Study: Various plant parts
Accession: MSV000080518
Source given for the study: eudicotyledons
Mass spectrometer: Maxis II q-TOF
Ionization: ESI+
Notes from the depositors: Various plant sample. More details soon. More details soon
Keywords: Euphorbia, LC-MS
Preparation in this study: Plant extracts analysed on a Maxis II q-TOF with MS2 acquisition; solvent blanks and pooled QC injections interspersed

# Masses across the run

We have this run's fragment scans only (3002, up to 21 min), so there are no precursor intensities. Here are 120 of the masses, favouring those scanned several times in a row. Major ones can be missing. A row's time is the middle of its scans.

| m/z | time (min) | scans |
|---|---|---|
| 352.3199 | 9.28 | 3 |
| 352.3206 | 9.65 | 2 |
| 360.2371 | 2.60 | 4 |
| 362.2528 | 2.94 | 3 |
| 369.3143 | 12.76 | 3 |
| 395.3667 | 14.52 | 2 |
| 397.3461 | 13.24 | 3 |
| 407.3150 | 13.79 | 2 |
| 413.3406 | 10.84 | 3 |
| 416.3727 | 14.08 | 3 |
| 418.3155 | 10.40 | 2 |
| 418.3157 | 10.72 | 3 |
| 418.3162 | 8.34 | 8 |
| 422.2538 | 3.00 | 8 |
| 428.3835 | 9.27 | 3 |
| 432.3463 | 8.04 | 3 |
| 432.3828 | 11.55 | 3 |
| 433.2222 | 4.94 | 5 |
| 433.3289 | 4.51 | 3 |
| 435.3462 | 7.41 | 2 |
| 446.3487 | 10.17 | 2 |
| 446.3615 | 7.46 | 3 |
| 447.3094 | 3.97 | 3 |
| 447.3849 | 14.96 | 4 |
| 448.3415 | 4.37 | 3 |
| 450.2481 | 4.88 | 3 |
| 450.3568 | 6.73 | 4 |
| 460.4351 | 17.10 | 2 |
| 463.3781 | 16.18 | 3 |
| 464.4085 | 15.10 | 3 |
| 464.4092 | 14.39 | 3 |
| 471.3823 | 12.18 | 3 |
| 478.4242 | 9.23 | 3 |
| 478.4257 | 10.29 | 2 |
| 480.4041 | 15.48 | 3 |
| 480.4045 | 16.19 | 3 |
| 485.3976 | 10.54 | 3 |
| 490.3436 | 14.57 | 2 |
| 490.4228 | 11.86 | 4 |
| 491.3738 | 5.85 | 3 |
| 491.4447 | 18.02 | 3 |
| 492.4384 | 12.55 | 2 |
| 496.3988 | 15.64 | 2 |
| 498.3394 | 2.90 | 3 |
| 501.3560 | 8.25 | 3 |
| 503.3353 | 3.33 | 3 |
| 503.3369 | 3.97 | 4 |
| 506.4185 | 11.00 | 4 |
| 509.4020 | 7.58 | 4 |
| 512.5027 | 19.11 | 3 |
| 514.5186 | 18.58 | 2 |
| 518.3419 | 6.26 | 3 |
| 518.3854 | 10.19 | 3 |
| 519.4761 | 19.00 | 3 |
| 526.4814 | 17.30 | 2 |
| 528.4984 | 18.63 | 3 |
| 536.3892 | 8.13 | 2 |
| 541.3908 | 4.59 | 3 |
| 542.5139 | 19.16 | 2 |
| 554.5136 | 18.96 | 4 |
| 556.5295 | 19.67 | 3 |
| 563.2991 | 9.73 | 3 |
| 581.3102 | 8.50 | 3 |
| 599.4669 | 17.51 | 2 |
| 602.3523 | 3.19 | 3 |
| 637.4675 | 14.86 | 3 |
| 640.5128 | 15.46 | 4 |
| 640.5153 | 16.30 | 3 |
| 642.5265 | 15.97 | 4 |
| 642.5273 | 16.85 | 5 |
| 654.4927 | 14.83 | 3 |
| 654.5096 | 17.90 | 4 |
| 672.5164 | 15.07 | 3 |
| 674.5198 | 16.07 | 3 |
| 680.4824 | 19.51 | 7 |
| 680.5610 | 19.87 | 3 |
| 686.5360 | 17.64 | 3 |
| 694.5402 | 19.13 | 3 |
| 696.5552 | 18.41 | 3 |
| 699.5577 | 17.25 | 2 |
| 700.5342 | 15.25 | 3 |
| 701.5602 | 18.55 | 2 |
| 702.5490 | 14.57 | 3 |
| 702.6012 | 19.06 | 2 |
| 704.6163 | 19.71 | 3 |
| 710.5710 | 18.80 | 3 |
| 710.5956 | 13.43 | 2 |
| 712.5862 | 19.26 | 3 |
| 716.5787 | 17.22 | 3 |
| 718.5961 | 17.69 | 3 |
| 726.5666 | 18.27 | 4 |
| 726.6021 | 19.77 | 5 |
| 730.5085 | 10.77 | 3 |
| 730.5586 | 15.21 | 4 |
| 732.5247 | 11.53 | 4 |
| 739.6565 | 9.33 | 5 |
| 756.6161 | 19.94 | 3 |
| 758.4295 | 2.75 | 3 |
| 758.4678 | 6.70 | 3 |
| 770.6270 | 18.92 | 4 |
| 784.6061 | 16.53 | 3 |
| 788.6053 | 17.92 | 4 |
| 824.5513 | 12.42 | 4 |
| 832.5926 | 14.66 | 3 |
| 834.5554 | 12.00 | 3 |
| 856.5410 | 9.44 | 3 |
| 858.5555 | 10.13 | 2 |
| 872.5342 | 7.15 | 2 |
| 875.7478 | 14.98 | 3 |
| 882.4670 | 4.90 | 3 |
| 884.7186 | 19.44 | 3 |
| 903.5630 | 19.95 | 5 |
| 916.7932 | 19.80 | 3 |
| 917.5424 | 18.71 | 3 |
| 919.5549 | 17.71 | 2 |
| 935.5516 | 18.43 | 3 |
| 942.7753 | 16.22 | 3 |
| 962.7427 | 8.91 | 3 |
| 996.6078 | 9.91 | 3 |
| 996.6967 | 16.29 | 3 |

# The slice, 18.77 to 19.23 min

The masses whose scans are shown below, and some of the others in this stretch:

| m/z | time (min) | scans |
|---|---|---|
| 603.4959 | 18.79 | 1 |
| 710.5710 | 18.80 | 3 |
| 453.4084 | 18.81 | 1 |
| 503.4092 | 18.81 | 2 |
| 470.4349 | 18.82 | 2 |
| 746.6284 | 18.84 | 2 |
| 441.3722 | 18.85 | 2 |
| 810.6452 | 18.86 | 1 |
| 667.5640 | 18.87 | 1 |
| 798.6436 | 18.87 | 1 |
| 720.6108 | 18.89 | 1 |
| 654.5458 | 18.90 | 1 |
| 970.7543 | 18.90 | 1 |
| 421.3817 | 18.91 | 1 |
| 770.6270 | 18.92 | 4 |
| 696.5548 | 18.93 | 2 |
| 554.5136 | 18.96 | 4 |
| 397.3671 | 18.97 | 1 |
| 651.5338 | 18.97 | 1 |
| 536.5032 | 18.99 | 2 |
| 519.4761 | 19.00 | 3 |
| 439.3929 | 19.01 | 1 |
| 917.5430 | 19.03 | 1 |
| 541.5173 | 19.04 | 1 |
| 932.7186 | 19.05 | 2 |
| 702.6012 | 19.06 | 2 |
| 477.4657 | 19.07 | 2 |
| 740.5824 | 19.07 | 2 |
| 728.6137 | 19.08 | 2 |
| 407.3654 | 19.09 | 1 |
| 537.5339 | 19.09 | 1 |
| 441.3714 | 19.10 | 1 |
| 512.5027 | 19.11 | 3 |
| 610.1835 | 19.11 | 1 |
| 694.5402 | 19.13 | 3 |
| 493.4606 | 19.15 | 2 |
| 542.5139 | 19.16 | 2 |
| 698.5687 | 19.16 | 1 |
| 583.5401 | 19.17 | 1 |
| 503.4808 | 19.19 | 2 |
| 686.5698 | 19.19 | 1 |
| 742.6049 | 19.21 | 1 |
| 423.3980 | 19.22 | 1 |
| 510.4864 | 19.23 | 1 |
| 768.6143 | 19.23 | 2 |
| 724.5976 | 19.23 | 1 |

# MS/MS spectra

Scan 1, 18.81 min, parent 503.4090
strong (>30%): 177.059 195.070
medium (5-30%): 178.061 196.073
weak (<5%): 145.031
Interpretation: Best ion formula, uncertain: C32H55O4+. Another ion of the same compound would help confirm this. Some main peaks are unassigned, so the spectrum may be mixed.

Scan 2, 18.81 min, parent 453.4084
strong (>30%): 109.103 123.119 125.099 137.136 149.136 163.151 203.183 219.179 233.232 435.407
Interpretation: No formula scored well. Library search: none.

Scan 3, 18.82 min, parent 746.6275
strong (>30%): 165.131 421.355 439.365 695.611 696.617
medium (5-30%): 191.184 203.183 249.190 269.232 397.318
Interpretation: Best ion formula, uncertain: C46H84NO6+. This scan alone may not settle the call.

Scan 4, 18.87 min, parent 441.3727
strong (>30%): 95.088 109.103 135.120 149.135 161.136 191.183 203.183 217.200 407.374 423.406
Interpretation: Small ions: 109.103 C8H13+. No formula scored well. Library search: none.

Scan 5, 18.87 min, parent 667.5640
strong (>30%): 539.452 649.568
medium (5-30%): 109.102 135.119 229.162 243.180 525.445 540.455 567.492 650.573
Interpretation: Small ions: 109.102 C8H13+. No formula scored well. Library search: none.

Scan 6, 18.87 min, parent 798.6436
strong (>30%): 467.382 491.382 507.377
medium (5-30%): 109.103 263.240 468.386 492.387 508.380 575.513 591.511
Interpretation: Small ions: 109.103 C8H13+. No formula scored well. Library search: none.

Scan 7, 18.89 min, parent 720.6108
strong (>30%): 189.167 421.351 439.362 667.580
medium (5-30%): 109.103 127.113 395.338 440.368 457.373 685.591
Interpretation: Best ion formula, uncertain: C44H82NO6+.
Peak formulas, by exact mass:
- 667.580: C41H79O6+ (C3H3N lost)
- 421.351: C23H49O6+

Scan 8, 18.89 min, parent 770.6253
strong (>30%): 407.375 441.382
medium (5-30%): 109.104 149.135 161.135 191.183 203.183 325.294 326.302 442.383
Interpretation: Best ion formula, uncertain: C48H84NO6+.
Peak formulas, by exact mass:
- 326.302: C20H40NO2+

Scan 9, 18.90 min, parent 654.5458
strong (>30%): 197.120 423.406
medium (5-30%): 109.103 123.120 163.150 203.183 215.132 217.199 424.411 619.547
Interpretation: Small ions: 109.103 C8H13+. No formula scored well. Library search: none.

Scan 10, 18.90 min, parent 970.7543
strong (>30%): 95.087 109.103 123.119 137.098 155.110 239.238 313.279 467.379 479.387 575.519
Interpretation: Small ions: 95.087 C7H11+. No formula scored well. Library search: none.

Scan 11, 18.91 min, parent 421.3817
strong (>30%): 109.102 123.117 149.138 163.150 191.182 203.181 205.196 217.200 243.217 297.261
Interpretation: Small ions: 109.102 C8H13+. No formula scored well. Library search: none.

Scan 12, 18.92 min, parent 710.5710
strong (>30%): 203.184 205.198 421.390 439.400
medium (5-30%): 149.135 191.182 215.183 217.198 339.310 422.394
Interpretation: No formula scored well. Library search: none.

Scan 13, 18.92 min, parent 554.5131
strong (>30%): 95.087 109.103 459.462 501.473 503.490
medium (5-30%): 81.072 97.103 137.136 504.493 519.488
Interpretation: Ion formula C34H68NO4+; adduct and structure open.

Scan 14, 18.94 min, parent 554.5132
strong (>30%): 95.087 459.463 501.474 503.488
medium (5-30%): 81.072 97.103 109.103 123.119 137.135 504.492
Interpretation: Ion formula C34H68NO4+; adduct and structure open.

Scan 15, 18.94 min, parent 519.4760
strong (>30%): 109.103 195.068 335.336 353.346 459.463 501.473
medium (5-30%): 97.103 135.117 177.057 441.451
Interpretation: No formula scored well. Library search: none.

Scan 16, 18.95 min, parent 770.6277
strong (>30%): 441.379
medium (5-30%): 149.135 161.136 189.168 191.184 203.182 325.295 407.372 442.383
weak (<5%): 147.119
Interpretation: Best ion formula, uncertain: C48H84NO6+.

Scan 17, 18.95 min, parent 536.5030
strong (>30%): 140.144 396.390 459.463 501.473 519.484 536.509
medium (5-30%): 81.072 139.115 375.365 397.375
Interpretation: Ion formula C34H66NO3+; adduct and structure open. Another ion of the same compound would help confirm this.

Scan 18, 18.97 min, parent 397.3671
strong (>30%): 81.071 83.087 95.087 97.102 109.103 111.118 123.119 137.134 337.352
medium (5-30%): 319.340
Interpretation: Ion formula C25H49O3+; adduct and structure open.
Peak formulas, by exact mass:
- 111.118: C8H15+
- 109.103: C8H13+
- 97.102: C7H13+
- 95.087: C7H11+
- 83.087: C6H11+
- 81.071: C6H9+

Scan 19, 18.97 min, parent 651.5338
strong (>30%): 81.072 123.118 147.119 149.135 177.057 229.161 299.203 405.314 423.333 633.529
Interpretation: No formula scored well. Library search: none.

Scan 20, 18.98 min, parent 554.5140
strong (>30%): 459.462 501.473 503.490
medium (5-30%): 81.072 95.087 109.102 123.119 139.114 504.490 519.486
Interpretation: Ion formula C34H68NO4+; adduct and structure open.

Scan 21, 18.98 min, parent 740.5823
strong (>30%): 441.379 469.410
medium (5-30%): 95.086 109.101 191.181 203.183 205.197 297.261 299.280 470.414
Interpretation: No formula scored well. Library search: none.

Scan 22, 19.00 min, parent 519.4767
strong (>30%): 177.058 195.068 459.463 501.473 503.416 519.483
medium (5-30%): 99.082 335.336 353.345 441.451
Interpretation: Small ions: 99.082 C6H11O+. No formula scored well. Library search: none.

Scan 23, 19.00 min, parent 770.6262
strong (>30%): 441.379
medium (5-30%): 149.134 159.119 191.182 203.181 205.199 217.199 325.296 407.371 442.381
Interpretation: Best ion formula, uncertain: C48H84NO6+.
Peak formulas, by exact mass:
- 407.371: C30H47+
- 203.181: C15H23+

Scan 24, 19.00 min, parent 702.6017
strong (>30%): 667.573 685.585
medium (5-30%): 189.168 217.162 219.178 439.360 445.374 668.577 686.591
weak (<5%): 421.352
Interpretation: Ion formula C44H80NO5+; adduct and structure open. This scan alone may not settle the call.

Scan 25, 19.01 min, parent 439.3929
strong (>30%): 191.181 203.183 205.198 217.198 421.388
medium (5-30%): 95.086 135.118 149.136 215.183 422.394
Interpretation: Best ion formula, uncertain: C31H51O+. Possibly formed in the source.

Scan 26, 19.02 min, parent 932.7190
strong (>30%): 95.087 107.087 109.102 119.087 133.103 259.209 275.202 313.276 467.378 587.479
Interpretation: Small ions: 109.102 C8H13+, 107.087 C8H11+, 95.087 C7H11+. No formula scored well. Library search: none.

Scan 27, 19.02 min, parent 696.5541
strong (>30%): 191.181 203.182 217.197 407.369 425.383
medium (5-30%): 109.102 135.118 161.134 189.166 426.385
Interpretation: Small ions: 109.102 C8H13+. No formula scored well. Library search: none.

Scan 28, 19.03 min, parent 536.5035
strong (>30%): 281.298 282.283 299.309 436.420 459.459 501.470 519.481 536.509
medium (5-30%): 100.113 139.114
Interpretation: Ion formula C34H66NO3+; adduct and structure open. Another ion of the same compound would help confirm this. Some main peaks are unassigned, so the spectrum may be mixed.

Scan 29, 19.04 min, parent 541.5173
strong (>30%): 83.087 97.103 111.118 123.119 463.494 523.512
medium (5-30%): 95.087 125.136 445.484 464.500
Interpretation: Best ion formula, uncertain: C34H69O4+.

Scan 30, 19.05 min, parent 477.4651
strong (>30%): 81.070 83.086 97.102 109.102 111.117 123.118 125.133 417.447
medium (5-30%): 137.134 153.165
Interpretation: Mass differences fit C2H4O2 to 417.447. Ranked ion formulas (unconfirmed): C32H61O2+ 0.67. If C32H61O2+: assigned ions: 417.447 C30H57+, 153.165 C11H21+, 125.133 C9H17+, 111.117 C8H15+, 109.102 C8H13+, 97.102 C7H13+, 83.086 C6H11+, 81.070 C6H9+. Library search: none.

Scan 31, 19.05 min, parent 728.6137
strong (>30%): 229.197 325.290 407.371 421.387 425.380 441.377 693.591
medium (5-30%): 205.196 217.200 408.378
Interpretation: Best ion formula, uncertain: C46H82NO5+. This scan alone may not settle the call.
Peak formulas, by exact mass:
- 441.377: C30H49O2+
- 425.380: C30H49O+
- 421.387: C31H49+
- 407.371: C30H47+
- 325.290: C24H37+
- 229.197: C17H25+
- 205.196: C15H25+

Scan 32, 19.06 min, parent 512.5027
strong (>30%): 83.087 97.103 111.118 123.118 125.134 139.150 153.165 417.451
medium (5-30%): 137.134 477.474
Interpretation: Best ion formula, uncertain: C32H66NO3+. This scan alone may not settle the call.

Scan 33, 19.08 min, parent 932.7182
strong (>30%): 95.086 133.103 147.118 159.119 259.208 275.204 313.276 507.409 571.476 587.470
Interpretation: Small ions: 95.086 C7H11+. No formula scored well. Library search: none.

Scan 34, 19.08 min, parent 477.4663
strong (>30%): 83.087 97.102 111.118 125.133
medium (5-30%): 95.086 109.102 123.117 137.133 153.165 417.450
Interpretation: Ranked ion formulas (unconfirmed): C32H61O2+ 0.73. If C32H61O2+: fragment formulas: 417.450 C30H57+, 153.165 C11H21+, 137.133 C10H17+, 125.133 C9H17+, 111.118 C8H15+, 109.102 C8H13+, 97.102 C7H13+, 95.086 C7H11+, 83.087 C6H11+. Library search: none.

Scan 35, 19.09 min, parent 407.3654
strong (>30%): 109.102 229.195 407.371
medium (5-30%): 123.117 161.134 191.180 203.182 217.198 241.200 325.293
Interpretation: Ion formula C30H47+; adduct and structure open.
Peak formulas, by exact mass:
- 229.195: C17H25+ (C13H22 lost)
- 191.180: C14H23+
- 109.102: C8H13+
Ranked candidates for C30H50O2 [M+H-2H2O]+:
- Betulin, C=C(C)C1CCC2(CO)CCC3(C)C(CCC4C5(C)CCC(O)C(C)(C)C5CCC43C)C12 (0.13)
- something else (0.87)

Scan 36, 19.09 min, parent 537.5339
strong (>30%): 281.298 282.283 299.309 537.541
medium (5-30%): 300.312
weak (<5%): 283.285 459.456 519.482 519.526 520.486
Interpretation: [M+H]+ of C34H68N2O2; a weak lead is N-[2-(hexadecanoylamino)ethyl]hexadecanamide, CCCCCCCCCCCCCCCC(=O)NCCNC(=O)CCCCCCCCCCCCCCC or something close to it. Likely class: Fatty Acyls.
Peak formulas, by exact mass:
- 299.309: C18H39N2O+
- 281.298: C18H37N2+

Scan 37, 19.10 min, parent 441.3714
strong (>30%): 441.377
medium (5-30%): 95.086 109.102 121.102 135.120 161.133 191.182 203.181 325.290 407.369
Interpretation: Ion formula C30H49O2+; adduct and structure open.
Peak formulas, by exact mass:
- 441.377: C30H49O2+ precursor
- 325.290: C24H37+ (C6H12O2 lost)
- 203.181: C15H23+
- 109.102: C8H13+
- 95.086: C7H11+

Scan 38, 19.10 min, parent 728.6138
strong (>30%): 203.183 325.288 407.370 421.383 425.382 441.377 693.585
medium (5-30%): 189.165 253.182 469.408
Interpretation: Best ion formula, uncertain: C46H82NO5+. This scan alone may not settle the call.
Peak formulas, by exact mass:
- 693.585: C46H77O4+ (H2O + NH3 lost)
- 469.408: C32H53O2+
- 441.377: C30H49O2+
- 425.382: C30H49O+
- 421.383: C31H49+
- 407.370: C30H47+
- 325.288: C24H37+
- 189.165: C14H21+

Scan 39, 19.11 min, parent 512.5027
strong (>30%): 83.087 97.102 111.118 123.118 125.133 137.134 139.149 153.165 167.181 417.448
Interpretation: Best ion formula, uncertain: C32H66NO3+. This scan alone may not settle the call.
Peak formulas, by exact mass:
- 417.448: C30H57+
- 153.165: C11H21+
- 139.149: C10H19+
- 137.134: C10H17+
- 125.133: C9H17+
- 111.118: C8H15+
- 97.102: C7H13+
- 83.087: C6H11+

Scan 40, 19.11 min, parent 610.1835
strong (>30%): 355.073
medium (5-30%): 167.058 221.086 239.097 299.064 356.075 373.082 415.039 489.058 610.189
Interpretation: Reads as siloxane background ion.

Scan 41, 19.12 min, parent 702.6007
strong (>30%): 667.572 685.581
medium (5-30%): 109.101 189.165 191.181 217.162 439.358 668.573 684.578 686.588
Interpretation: Best ion formula, uncertain: C44H80NO5+. This scan alone may not settle the call.
Peak formulas, by exact mass:
- 685.581: C44H77O5+ (NH3 lost)
- 667.572: C44H75O4+ (H2O + NH3 lost)
- 191.181: C14H23+
- 189.165: C14H21+
- 109.101: C8H13+
Ranked candidates:
- Aramchol, CCCCCCCCCCCCCCCCCCCC(=O)NC1CCC2(C)C(C1)CC(O)C1C2CC(O)C2(C)C(C(C)CCC(=O)O)CCC12 as [M+H]+ (0.17)
- Iristectorene B, CCCCCCCCCCCCCC(=O)OCCCC1C(=C(C)C=O)CCC(C)(O)C1(C)CCC=C(C)C(O)CC=C(C)CCC=C(C)C as [M+NH4]+ (0.07)
- something else (0.76)

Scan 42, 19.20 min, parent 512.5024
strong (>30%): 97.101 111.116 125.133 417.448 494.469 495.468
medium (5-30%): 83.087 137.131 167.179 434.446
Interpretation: Best ion formula, uncertain: C32H66NO3+.
Peak formulas, by exact mass:
- 417.448: C30H57+
- 167.179: C12H23+
- 137.131: C10H17+
- 125.133: C9H17+
- 111.116: C8H15+
- 97.101: C7H13+
- 83.087: C6H11+

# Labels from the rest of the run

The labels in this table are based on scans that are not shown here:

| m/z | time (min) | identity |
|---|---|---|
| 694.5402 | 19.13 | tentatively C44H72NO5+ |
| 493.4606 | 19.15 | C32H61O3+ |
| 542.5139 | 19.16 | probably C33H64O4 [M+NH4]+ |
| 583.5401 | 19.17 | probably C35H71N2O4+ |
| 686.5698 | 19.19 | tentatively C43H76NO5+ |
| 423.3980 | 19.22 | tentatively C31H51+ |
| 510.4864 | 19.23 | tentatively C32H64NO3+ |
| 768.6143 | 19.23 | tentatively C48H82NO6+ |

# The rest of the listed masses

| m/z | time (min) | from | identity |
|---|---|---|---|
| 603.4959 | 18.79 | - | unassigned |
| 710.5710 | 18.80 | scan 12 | unassigned |
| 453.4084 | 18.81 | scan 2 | unassigned |
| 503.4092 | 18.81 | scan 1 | tentatively C32H55O4+ (the spectrum may be mixed) |
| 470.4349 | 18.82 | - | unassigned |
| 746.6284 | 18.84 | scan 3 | tentatively C46H84NO6+ |
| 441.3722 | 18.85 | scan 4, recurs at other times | unassigned (perhaps background, or a peak's tail) |
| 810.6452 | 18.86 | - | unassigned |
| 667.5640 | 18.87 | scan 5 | unassigned |
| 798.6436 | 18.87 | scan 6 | unassigned |
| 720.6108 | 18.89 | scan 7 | tentatively C44H82NO6+ |
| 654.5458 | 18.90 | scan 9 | unassigned |
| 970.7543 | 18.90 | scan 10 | unassigned |
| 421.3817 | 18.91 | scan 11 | unassigned |
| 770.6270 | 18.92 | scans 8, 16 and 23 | tentatively C48H84NO6+ |
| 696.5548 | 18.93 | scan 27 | unassigned |
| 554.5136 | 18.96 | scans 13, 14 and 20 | probably C34H68NO4+ |
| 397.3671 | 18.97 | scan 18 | C25H49O3+ |
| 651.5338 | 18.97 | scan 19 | unassigned |
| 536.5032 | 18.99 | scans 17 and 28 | probably C34H66NO3+ |
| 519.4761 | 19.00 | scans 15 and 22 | unassigned |
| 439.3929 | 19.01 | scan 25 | tentatively C31H51O+ |
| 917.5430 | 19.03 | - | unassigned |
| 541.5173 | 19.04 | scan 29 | tentatively C34H69O4+ |
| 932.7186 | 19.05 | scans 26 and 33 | unassigned |
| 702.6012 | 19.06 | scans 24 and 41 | probably C44H80NO5+ |
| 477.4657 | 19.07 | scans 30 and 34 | unassigned |
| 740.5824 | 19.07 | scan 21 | unassigned |
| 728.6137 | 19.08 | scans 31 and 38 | tentatively C46H82NO5+ |
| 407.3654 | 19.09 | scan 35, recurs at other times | C30H47+ (perhaps background, or a peak's tail) |
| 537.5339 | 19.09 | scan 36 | tentatively N-[2-(hexadecanoylamino)ethyl]hexadecanamide or an isomer, C34H68N2O2 [M+H]+, usually a lab contaminant |
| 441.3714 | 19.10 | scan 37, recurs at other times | C30H49O2+ (perhaps background, or a peak's tail) |
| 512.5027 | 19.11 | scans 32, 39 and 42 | tentatively C32H66NO3+ |
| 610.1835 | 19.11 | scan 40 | probably a siloxane background ion |
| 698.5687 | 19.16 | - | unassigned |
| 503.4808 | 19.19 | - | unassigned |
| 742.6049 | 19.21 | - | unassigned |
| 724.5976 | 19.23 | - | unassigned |